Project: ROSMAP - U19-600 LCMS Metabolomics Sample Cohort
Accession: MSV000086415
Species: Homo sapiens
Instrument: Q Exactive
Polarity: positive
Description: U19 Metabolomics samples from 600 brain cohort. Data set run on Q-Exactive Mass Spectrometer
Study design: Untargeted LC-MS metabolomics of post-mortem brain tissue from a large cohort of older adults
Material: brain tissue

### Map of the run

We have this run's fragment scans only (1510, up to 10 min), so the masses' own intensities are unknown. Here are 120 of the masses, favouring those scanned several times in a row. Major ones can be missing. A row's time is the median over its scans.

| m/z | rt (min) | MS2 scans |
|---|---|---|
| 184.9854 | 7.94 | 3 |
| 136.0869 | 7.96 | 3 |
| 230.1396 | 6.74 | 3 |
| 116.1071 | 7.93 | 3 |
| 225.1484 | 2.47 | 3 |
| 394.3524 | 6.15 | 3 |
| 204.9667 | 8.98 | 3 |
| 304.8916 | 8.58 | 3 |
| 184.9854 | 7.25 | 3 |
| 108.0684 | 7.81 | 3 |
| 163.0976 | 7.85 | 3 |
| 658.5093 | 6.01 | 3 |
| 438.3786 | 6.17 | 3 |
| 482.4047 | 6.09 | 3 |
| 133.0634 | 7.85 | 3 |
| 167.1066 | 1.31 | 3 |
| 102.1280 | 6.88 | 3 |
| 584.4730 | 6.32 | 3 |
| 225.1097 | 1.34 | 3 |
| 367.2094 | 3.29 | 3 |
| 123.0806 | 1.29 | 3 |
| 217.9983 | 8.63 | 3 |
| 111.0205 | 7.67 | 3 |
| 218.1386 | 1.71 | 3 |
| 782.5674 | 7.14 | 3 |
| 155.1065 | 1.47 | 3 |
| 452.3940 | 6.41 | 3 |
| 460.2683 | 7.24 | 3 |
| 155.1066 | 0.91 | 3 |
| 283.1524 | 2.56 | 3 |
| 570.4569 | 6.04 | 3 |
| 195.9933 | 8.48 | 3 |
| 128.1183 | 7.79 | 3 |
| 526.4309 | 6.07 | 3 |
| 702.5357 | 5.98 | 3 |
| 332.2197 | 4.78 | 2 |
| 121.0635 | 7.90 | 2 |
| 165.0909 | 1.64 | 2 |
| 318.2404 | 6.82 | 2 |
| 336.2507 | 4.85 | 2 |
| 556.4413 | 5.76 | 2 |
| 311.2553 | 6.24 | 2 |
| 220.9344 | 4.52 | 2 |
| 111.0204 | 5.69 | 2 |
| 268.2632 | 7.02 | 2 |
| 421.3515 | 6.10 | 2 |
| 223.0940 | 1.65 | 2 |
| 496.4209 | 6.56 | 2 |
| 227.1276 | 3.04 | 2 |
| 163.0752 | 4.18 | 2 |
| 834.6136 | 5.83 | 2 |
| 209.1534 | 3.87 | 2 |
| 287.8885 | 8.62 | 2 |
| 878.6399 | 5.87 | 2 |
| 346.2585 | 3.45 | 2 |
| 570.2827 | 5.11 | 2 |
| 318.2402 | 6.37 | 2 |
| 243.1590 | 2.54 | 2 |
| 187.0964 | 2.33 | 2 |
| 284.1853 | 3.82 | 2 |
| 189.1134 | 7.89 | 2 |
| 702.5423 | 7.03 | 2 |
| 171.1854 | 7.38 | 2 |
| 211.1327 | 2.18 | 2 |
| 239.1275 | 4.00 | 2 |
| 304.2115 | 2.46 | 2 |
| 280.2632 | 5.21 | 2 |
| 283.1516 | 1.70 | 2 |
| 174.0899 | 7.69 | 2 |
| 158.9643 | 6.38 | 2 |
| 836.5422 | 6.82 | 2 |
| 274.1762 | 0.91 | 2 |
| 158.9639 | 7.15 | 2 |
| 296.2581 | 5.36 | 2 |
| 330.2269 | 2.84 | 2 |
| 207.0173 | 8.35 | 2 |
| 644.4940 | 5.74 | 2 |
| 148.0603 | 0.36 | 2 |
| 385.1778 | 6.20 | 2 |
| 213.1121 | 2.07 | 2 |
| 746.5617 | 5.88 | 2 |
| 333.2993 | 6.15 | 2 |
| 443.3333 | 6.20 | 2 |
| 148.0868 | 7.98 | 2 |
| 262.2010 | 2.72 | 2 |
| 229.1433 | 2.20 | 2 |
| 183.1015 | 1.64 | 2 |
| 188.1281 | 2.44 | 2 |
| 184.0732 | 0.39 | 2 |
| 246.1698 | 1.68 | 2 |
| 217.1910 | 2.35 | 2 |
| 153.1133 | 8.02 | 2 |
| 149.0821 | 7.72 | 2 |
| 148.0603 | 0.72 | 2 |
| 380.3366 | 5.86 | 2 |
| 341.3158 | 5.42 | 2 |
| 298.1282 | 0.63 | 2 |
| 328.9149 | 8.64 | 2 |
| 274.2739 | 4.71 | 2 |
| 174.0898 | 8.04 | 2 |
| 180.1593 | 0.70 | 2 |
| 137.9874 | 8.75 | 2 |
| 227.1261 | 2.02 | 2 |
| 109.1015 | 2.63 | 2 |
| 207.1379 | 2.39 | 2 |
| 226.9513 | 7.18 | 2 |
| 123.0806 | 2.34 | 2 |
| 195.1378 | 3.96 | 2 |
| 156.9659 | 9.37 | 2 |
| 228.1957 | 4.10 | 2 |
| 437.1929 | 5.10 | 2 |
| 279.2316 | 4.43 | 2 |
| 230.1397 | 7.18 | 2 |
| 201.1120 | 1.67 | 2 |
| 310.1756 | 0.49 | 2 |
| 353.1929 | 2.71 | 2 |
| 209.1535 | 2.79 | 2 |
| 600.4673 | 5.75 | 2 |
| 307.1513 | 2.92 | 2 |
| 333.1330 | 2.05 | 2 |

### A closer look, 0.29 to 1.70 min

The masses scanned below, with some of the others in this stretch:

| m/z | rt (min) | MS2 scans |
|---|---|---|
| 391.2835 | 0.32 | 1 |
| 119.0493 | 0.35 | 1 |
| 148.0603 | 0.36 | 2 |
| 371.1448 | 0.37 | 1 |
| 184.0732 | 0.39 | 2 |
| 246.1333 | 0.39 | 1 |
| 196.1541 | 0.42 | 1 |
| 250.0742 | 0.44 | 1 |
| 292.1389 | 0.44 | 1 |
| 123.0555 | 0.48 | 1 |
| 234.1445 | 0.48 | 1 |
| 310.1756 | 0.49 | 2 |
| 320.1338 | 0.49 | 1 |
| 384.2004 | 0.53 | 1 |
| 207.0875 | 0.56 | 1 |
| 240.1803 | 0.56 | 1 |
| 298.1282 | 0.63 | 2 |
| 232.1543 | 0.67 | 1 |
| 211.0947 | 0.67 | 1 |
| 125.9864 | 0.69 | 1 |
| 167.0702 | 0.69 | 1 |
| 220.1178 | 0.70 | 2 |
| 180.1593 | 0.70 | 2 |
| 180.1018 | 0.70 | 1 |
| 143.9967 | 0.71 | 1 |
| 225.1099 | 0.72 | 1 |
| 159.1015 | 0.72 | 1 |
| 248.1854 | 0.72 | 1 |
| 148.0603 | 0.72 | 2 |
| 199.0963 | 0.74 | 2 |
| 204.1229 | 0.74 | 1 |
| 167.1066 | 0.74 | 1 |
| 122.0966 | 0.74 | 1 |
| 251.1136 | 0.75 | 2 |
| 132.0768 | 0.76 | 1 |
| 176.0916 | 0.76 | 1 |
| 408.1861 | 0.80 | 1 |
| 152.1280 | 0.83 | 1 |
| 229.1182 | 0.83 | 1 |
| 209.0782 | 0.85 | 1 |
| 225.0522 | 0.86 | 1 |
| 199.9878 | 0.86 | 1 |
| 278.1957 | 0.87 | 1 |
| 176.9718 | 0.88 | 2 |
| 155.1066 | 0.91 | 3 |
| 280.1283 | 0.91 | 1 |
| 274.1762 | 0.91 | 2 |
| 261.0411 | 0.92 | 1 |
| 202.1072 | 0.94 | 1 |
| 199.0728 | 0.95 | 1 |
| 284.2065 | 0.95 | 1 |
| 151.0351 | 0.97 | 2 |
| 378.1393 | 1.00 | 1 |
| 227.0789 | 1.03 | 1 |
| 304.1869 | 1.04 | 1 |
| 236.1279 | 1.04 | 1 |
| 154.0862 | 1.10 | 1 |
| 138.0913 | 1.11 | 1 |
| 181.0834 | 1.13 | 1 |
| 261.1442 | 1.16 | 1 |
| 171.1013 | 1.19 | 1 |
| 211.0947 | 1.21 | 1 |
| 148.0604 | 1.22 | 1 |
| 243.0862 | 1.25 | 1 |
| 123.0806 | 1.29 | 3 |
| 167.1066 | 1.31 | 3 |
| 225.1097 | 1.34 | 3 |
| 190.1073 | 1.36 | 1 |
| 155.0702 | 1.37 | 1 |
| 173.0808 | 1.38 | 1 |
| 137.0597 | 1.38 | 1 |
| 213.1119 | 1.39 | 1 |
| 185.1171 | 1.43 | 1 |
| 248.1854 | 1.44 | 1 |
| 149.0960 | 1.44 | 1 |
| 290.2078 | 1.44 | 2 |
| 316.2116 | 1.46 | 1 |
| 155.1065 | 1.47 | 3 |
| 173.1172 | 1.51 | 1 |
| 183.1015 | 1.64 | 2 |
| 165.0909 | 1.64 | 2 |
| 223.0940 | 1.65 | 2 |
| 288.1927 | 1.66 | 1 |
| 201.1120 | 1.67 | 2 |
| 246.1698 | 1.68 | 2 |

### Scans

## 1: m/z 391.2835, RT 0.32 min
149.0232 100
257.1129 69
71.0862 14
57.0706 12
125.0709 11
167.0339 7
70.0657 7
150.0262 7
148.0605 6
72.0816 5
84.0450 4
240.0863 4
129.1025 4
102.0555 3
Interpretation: Best ion formula, uncertain: C24H39O4+. Confidence 0.68. Class: Benzene and substituted derivatives.
Fragment ions:
  m/z 57.0706 C4H9+
  m/z 71.0862 C5H11+
  m/z 149.0232 C8H5O3+
  m/z 167.0339 C8H7O4+

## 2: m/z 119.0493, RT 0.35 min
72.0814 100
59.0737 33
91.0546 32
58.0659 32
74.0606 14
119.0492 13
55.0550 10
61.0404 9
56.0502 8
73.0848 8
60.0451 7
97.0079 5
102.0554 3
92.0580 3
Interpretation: Best ion formula, uncertain: C8H7O+. Possibly formed in the source.

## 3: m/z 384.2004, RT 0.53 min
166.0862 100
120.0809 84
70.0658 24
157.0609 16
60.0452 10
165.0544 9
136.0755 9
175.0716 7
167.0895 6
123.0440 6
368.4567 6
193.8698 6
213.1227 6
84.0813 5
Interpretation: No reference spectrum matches. Formula candidates: C19H30NO7+, score 0.14. Small ions: 157.0609 C6H9N2O3+, 136.0755 C8H10NO+, 123.0440 C7H7O2+, 120.0809 C8H10N+, 84.0813 C5H10N+. Commonly read as 120.0809 (phenylalanine immonium), though other structures fit.

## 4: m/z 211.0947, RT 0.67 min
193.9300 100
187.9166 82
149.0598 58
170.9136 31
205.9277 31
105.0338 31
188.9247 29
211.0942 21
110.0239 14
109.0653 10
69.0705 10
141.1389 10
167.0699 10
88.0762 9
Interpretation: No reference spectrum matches. No confident formula. Small ions: 88.0762 C4H10NO+.

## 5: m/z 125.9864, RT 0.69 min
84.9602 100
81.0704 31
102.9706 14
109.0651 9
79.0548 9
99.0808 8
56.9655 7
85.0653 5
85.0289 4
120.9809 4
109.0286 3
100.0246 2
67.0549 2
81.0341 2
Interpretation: Reads as calcium adduct ion (CaC3H4NO2+). Confidence 0.67.

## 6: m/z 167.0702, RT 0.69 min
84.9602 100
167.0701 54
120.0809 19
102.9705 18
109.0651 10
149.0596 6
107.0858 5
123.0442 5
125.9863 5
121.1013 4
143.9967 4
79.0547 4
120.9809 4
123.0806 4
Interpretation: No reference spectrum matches. No confident formula. Small ions: 123.0442 C7H7O2+, 109.0651 C7H9O+, 107.0858 C8H11+.

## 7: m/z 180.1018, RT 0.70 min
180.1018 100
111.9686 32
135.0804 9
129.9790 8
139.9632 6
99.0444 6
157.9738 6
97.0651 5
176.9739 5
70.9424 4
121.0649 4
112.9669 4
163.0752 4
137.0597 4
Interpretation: Best ion formula, uncertain: C10H14NO2+.

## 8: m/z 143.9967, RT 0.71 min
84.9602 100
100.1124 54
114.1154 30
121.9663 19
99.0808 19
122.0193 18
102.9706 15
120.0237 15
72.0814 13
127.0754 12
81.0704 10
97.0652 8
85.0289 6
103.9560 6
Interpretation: Reads as inorganic or metal-containing ion. A better scan would help confirm this. Confidence 0.78.

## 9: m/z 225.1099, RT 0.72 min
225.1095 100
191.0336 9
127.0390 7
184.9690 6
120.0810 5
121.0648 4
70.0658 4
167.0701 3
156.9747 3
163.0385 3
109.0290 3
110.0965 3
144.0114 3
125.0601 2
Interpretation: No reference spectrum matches. No confident formula. Small ions: 120.0810 C8H10N+. Commonly read as 120.0810 (phenylalanine immonium), though other structures fit.

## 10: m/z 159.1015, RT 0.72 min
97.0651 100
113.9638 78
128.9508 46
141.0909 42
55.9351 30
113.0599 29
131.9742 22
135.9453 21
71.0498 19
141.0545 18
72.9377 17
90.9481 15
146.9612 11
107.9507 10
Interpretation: Likely formula C8H14O3 ([M+H]+, ion C8H15O3+). Much of the strong signal is not assigned to this ion.

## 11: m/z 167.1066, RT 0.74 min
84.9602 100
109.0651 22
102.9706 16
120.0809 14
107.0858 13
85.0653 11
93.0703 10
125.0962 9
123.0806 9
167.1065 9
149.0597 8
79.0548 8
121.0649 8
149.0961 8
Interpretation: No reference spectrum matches. No confident formula. Precursor loses C2H4O2 to 107.0858. Small ions: 149.0961 C10H13O+, 125.0962 C8H13O+, 123.0806 C8H11O+, 121.0649 C8H9O+, 120.0809 C8H10N+, 109.0651 C7H9O+, 107.0858 C8H11+, 93.0703 C7H9+, 85.0653 C5H9O+, 79.0548 C6H7+.

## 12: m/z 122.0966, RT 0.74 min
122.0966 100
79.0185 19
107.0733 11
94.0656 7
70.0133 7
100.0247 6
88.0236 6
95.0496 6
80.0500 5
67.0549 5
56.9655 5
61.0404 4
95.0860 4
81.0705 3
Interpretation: Best ion formula, uncertain: C8H12N+.

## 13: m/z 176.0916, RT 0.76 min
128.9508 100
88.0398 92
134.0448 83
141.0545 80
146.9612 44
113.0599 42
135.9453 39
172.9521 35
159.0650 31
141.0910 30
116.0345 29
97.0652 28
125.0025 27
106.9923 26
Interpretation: The ion is C7H14NO4+. Much of the strong signal is not assigned to this ion.

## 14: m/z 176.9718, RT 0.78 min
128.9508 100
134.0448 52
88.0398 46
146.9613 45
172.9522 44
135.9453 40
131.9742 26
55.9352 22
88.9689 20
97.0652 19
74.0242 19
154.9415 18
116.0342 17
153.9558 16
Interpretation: Reads as inorganic or metal-containing ion. Confidence 0.80.

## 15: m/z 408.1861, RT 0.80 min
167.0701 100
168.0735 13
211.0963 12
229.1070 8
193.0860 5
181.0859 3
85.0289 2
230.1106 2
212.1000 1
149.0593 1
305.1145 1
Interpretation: [M+NH4]+ of C17H26O10; a weak lead is COc1cc(CC(O)CO)cc(OC)c1OC1OC(CO)C(O)C(O)C1O or something close to it. Confidence 0.53.
Fragment ions:
  m/z 167.0701 C9H11O3+
  m/z 193.0860 C11H13O3+
  m/z 211.0963 C11H15O4+
  m/z 229.1070 C11H17O5+

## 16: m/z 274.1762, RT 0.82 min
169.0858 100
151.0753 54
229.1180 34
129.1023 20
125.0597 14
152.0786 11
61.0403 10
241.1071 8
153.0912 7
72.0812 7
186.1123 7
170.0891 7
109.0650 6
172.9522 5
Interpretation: Likely formula C12H23N3O4 ([M+H]+, ion C12H24N3O4+). A better scan would help confirm this. Confidence 0.83.
Fragment ions:
  m/z 72.0812 C4H10N+
  m/z 109.0650 C7H9O+
  m/z 125.0597 C7H9O2+
  m/z 129.1023 C6H13N2O+
  m/z 151.0753 C9H11O2+
  m/z 153.0912 C9H13O2+
  m/z 169.0858 C9H13O3+
  m/z 186.1123 C9H16NO3+ (loss of C3H8N2O)
  m/z 229.1180 C10H17N2O4+ (loss of C2H7N)
Possible structures for C12H23N3O4 [M+H]+ (probability):
  Gly-Val-Val, CC(C)C(NC(=O)C(NC(=O)CN)C(C)C)C(=O)O (37%)
  Val-Gly-Val, CC(C)C(N)C(=O)NCC(=O)NC(C(=O)O)C(C)C (4%)
  none of these (59%)

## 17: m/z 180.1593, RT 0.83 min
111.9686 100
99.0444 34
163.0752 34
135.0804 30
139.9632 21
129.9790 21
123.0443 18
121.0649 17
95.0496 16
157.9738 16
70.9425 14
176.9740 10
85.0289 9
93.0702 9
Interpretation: Reads as inorganic or metal-containing ion. A better scan would help confirm this. Confidence 0.78.

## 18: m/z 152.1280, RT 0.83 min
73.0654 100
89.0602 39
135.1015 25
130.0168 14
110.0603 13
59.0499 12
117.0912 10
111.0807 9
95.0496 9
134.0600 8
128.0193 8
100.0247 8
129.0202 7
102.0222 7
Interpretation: [M+NH4]+ of C6H14O3; best candidate, uncertain: 2-(2-Ethoxyethoxy)ethanol, CCOCCOCCO. Confidence 0.70. Class: Organooxygen compounds.
Fragment ions:
  m/z 59.0499 C3H7O+
  m/z 73.0654 C4H9O+
  m/z 89.0602 C4H9O2+
  m/z 117.0912 C6H13O2+ (loss of H2O + NH3)
  m/z 135.1015 C6H15O3+ (loss of NH3)
Possible structures for C6H14O3 [M+NH4]+ (probability):
  2-(2-Ethoxyethoxy)ethanol, CCOCCOCCO (70%)
  none of these (30%)

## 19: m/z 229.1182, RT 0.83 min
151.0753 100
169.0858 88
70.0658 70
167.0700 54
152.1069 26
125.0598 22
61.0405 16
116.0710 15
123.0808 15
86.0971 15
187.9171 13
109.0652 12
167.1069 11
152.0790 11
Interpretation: Likely formula C10H16N2O4 ([M+H]+, ion C10H17N2O4+). Confidence 0.80.
Fragment ions:
  m/z 70.0658 C4H8N+
  m/z 86.0971 C5H12N+
  m/z 109.0652 C7H9O+
  m/z 116.0710 C5H10NO2+
  m/z 123.0808 C8H11O+
  m/z 125.0598 C7H9O2+
  m/z 151.0753 C9H11O2+ (loss of CH6N2O2)
  m/z 152.1069 C9H14NO+ (loss of CH3NO3)
  m/z 167.0700 C9H11O3+ (loss of CH6N2O)
  m/z 169.0858 C9H13O3+ (loss of CH4N2O)

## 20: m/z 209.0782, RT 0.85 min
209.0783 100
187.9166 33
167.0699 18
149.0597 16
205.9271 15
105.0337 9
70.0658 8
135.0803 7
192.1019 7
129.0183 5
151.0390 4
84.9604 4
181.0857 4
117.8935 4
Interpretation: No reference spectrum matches. No confident formula. Small ions: 129.0183 C5H5O4+.

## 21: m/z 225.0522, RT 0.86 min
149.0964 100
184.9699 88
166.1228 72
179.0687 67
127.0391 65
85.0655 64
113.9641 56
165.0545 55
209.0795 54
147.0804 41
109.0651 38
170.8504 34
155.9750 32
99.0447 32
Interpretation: Best ion formula, uncertain: C9H14KO4+. Another ion of the same compound would help confirm this.

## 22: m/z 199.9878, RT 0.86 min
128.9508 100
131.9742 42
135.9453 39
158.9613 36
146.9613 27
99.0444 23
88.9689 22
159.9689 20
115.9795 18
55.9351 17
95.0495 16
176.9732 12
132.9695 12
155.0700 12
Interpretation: Reads as inorganic or metal-containing ion. Confidence 0.80.

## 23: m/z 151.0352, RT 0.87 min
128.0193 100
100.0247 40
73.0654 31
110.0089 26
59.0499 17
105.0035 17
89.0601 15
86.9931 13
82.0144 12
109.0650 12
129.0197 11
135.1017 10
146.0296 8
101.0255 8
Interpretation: Reads as magnesium adduct ion (MgC5H7N2O2+). Confidence 0.79.

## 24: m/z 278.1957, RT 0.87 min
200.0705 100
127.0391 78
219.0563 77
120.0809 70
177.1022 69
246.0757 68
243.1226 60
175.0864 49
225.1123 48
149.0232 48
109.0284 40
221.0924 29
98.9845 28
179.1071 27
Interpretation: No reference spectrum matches. No confident formula. Small ions: 120.0809 C8H10N+. Commonly read as 120.0809 (phenylalanine immonium), though other structures fit.

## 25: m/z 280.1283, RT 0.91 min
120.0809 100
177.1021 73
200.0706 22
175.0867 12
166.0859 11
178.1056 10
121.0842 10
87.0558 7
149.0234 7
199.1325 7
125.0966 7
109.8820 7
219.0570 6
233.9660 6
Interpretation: [M+H]+ of C13H17N3O4; a weak lead is asparaginyl-phenylalanine, NC(=O)CC(N)C(=O)NC(Cc1ccccc1)C(=O)O or something close to it. Confidence 0.54. Class: Carboxylic acids and derivatives.
Fragment ions:
  m/z 87.0558 C3H7N2O+
  m/z 120.0809 C8H10N+
  m/z 125.0966 C8H13O+
  m/z 149.0234 C8H5O3+
  m/z 166.0859 C9H12NO2+
  m/z 175.0867 C10H11N2O+
  m/z 177.1021 C10H13N2O+
  m/z 200.0706 C12H10NO2+

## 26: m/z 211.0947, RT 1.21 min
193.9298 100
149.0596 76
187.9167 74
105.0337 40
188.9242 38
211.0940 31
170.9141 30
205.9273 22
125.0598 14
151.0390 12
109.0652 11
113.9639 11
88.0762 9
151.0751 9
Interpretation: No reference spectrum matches. No confident formula. Small ions: 125.0598 C7H9O2+, 88.0762 C4H10NO+.

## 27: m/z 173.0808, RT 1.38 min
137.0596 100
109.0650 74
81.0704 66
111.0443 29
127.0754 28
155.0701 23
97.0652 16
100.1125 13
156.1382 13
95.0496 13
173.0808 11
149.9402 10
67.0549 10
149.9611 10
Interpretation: The ion is C8H13O4+. Confidence 1.00.
Fragment ions:
  m/z 67.0549 C5H7+
  m/z 81.0704 C6H9+ (loss of C2H4O4)
  m/z 95.0496 C6H7O+ (loss of C2H6O3)
  m/z 97.0652 C6H9O+ (loss of C2H4O3)
  m/z 109.0650 C7H9O+ (loss of CH2O2 + H2O)
  m/z 111.0443 C6H7O2+ (loss of C2H6O2)
  m/z 127.0754 C7H11O2+ (loss of CH2O2)
  m/z 137.0596 C8H9O2+ (loss of 2 H2O)
  m/z 155.0701 C8H11O3+ (loss of H2O)
  m/z 173.0808 C8H13O4+ precursor

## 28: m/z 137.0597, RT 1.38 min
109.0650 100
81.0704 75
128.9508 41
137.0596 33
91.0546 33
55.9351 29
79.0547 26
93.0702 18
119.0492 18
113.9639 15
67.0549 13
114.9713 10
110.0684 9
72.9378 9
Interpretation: The ion is C8H9O2+. Confidence 1.00.
Fragment ions:
  m/z 67.0549 C5H7+ (loss of C3H2O2)
  m/z 79.0547 C6H7+ (loss of C2H2O2)
  m/z 81.0704 C6H9+ (loss of C2O2)
  m/z 91.0546 C7H7+ (loss of CH2O2)
  m/z 93.0702 C7H9+ (loss of CO2)
  m/z 109.0650 C7H9O+ (loss of CO)
  m/z 119.0492 C8H7O+ (loss of H2O)
  m/z 137.0596 C8H9O2+ precursor

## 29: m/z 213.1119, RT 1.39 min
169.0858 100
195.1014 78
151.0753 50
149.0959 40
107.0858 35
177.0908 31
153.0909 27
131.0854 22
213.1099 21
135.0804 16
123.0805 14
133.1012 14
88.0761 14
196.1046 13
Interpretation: Likely formula C11H16O4 ([M+H]+, ion C11H17O4+). Confidence 0.95.
Fragment ions:
  m/z 107.0858 C8H11+
  m/z 123.0805 C8H11O+ (loss of C3H6O3)
  m/z 131.0854 C10H11+
  m/z 133.1012 C10H13+ (loss of CH4O4)
  m/z 135.0804 C9H11O+ (loss of C2H6O3)
  m/z 149.0959 C10H13O+ (loss of CH2O2 + H2O)
  m/z 151.0753 C9H11O2+ (loss of C2H6O2)
  m/z 153.0909 C9H13O2+ (loss of C2H4O2)
  m/z 169.0858 C9H13O3+ (loss of C2H4O)
  m/z 177.0908 C11H13O2+ (loss of 2 H2O)
  m/z 195.1014 C11H15O3+ (loss of H2O)
Possible structures for C11H16O4 [M+H]+ (probability):
  Piterrione D, CC(=O)CCC1=C(CC(C)O)C(=O)OC1 (14%)
  6,7-dihydroxy-2-propyl-2,4-octadien-4-olide, CCCC1=CC(=CC(O)C(C)O)OC1=O (4%)
  none of these (82%)

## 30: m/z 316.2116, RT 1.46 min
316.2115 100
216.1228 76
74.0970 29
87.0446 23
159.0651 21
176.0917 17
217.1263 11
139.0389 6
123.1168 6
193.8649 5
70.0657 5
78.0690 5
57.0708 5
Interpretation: Likely formula C16H29NO5 ([M+H]+, ion C16H30NO5+). Confidence 0.71.
Fragment ions:
  m/z 57.0708 C4H9+
  m/z 70.0657 C4H8N+
  m/z 74.0970 C4H12N+
  m/z 87.0446 C4H7O2+
  m/z 123.1168 C9H15+
  m/z 139.0389 C7H7O3+
  m/z 159.0651 C7H11O4+
  m/z 176.0917 C7H14NO4+
  m/z 216.1228 C10H18NO4+
  m/z 316.2115 C16H30NO5+ precursor
Possible structures for C16H29NO5 [M+H]+ (probability):
  COC(=O)CCC(=O)OCCN1C(C)(C)CC(O)CC1(C)C (21%)
  CC1(C)CC(O)CC(C)(C)N1CCOC(=O)CCCC(=O)O (in silico) (6%)
  C=C(CC(=O)OC)OOCCN1C(C)(C)CC(O)CC1(C)C (5%)
  COC(=O)CCC(=O)OCCN1C(C)(C)CCC(O)C1(C)C (4%)
  none of these (64%)

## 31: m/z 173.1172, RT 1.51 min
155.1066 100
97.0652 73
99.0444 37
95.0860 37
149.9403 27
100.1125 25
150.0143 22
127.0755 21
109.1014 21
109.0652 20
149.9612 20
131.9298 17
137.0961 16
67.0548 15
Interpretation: The ion is C9H17O3+. Confidence 1.00.
Fragment ions:
  m/z 67.0548 C5H7+
  m/z 95.0860 C7H11+ (loss of C2H6O3)
  m/z 97.0652 C6H9O+ (loss of C3H8O2)
  m/z 99.0444 C5H7O2+ (loss of C4H10O)
  m/z 109.0652 C7H9O+
  m/z 109.1014 C8H13+ (loss of CH2O2 + H2O)
  m/z 127.0755 C7H11O2+ (loss of C2H6O)
  m/z 137.0961 C9H13O+ (loss of 2 H2O)
  m/z 155.1066 C9H15O2+ (loss of H2O)

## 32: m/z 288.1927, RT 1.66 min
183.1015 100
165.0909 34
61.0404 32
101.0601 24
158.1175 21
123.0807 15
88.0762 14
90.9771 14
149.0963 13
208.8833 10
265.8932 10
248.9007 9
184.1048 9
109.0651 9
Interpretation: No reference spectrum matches. No confident formula. Small ions: 158.1175 C8H16NO2+, 149.0963 C10H13O+, 123.0807 C8H11O+, 109.0651 C7H9O+, 101.0601 C5H9O2+, 88.0762 C4H10NO+.

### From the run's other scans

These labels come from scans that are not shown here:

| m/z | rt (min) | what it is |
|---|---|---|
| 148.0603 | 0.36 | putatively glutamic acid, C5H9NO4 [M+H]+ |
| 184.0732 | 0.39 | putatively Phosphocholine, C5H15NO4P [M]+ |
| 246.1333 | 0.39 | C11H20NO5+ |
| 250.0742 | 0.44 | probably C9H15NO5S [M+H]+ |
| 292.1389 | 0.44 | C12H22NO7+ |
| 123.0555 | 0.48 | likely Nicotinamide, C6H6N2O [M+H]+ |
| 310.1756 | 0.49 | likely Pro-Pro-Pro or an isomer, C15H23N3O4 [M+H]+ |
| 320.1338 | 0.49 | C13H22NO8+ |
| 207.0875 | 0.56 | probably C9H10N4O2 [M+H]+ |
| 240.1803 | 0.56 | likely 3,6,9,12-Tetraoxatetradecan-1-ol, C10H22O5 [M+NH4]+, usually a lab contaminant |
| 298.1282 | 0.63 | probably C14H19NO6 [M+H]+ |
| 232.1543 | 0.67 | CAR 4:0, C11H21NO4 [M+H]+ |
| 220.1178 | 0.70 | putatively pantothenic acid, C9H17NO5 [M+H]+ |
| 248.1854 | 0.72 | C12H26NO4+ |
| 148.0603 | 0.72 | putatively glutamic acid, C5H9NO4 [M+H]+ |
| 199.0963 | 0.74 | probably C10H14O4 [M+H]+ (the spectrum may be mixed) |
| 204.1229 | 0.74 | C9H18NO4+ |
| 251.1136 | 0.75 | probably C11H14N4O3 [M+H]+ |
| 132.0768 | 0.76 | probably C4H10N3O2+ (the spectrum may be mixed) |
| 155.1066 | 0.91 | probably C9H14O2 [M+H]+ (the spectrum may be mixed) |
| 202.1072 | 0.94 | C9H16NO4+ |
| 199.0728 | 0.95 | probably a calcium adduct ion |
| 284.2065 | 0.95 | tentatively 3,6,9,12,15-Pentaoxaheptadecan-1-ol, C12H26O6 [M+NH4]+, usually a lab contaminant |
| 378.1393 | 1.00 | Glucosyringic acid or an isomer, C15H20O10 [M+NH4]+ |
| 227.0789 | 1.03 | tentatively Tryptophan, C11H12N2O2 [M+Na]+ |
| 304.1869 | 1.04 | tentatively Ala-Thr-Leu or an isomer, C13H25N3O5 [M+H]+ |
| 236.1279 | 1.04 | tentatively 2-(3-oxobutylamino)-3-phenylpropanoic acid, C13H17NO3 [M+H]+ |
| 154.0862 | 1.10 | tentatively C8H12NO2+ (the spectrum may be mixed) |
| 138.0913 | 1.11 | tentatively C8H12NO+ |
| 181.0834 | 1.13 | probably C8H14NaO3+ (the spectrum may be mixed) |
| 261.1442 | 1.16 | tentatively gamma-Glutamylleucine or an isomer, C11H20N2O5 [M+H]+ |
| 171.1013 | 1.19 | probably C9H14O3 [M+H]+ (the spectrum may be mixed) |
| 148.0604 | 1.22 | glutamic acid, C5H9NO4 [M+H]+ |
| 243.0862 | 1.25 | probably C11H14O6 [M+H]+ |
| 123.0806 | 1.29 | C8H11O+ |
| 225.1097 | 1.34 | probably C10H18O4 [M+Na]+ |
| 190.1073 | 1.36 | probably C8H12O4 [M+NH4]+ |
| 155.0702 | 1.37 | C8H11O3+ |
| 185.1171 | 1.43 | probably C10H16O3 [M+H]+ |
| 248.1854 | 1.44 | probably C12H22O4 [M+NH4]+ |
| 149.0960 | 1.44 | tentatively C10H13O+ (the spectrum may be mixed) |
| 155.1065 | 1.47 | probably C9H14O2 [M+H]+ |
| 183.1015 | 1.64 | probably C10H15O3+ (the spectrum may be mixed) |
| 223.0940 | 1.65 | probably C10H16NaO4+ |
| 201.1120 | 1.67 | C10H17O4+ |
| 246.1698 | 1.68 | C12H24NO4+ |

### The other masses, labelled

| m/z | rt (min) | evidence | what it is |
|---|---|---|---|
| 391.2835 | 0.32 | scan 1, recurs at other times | tentatively C24H39O4+ (perhaps background, or a peak's tail) |
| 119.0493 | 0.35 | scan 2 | tentatively C8H7O+ |
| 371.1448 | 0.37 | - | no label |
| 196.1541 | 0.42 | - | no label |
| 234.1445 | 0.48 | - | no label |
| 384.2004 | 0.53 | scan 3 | no label |
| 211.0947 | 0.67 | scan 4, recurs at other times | no label (perhaps background, or a peak's tail) |
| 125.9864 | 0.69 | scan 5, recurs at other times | probably a calcium adduct ion (perhaps background, or a peak's tail) |
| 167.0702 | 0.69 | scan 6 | no label |
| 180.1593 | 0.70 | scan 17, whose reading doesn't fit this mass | no label |
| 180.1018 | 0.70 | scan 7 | tentatively C10H14NO2+ |
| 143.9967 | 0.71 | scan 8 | probably an inorganic or metal-containing ion |
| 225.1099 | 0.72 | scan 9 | no label |
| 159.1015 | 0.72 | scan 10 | probably C8H14O3 [M+H]+ (the spectrum may be mixed) |
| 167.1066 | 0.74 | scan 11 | no label |
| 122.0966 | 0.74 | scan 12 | tentatively C8H12N+ |
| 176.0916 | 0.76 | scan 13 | probably C7H14NO4+ (the spectrum may be mixed) |
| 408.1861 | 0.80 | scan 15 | tentatively COc1cc(CC(O)CO)cc(OC)c1OC1OC(CO)C(O)C(O)C1O or an isomer, C17H26O10 [M+NH4]+ |
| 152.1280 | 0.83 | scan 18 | tentatively 2-(2-Ethoxyethoxy)ethanol, C6H14O3 [M+NH4]+, usually a lab contaminant |
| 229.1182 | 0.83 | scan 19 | probably C10H16N2O4 [M+H]+ |
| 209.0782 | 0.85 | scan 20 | no label |
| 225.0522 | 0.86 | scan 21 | tentatively C9H14KO4+ |
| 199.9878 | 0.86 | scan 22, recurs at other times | probably an inorganic or metal-containing ion (perhaps background, or a peak's tail) |
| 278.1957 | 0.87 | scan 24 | no label |
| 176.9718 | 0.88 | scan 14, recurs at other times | probably an inorganic or metal-containing ion (perhaps background, or a peak's tail) |
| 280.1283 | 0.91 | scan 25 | tentatively asparaginyl-phenylalanine or an isomer, C13H17N3O4 [M+H]+ |
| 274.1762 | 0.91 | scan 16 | probably C12H23N3O4 [M+H]+ |
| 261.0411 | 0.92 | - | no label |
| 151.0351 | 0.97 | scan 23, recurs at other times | probably a magnesium adduct ion (perhaps background, or a peak's tail) |
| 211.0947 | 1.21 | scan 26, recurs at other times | no label (perhaps background, or a peak's tail) |
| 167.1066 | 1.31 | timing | probably [M+H-2H2O]+ of the molecule that gives 225.1097 (C10H18O4) |
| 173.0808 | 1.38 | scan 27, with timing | probably [M+H]+ of the molecule that gives 190.1073 (C8H12O4) |
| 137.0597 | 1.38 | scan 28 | C8H9O2+ |
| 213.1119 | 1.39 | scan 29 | probably C11H16O4 [M+H]+ |
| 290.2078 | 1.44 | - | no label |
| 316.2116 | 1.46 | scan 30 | probably C16H29NO5 [M+H]+ |
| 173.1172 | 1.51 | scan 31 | C9H17O3+ |
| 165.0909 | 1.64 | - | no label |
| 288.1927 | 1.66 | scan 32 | no label |

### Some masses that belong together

- At 1.34 min, 2 masses probably come from one molecule, C10H18O4: 225.1097 [M+Na]+ and 167.1066 [M+H-2H2O]+.
- At 1.36 min, 2 masses probably come from one molecule, C8H12O4: 190.1073 [M+NH4]+ and 173.0808 [M+H]+.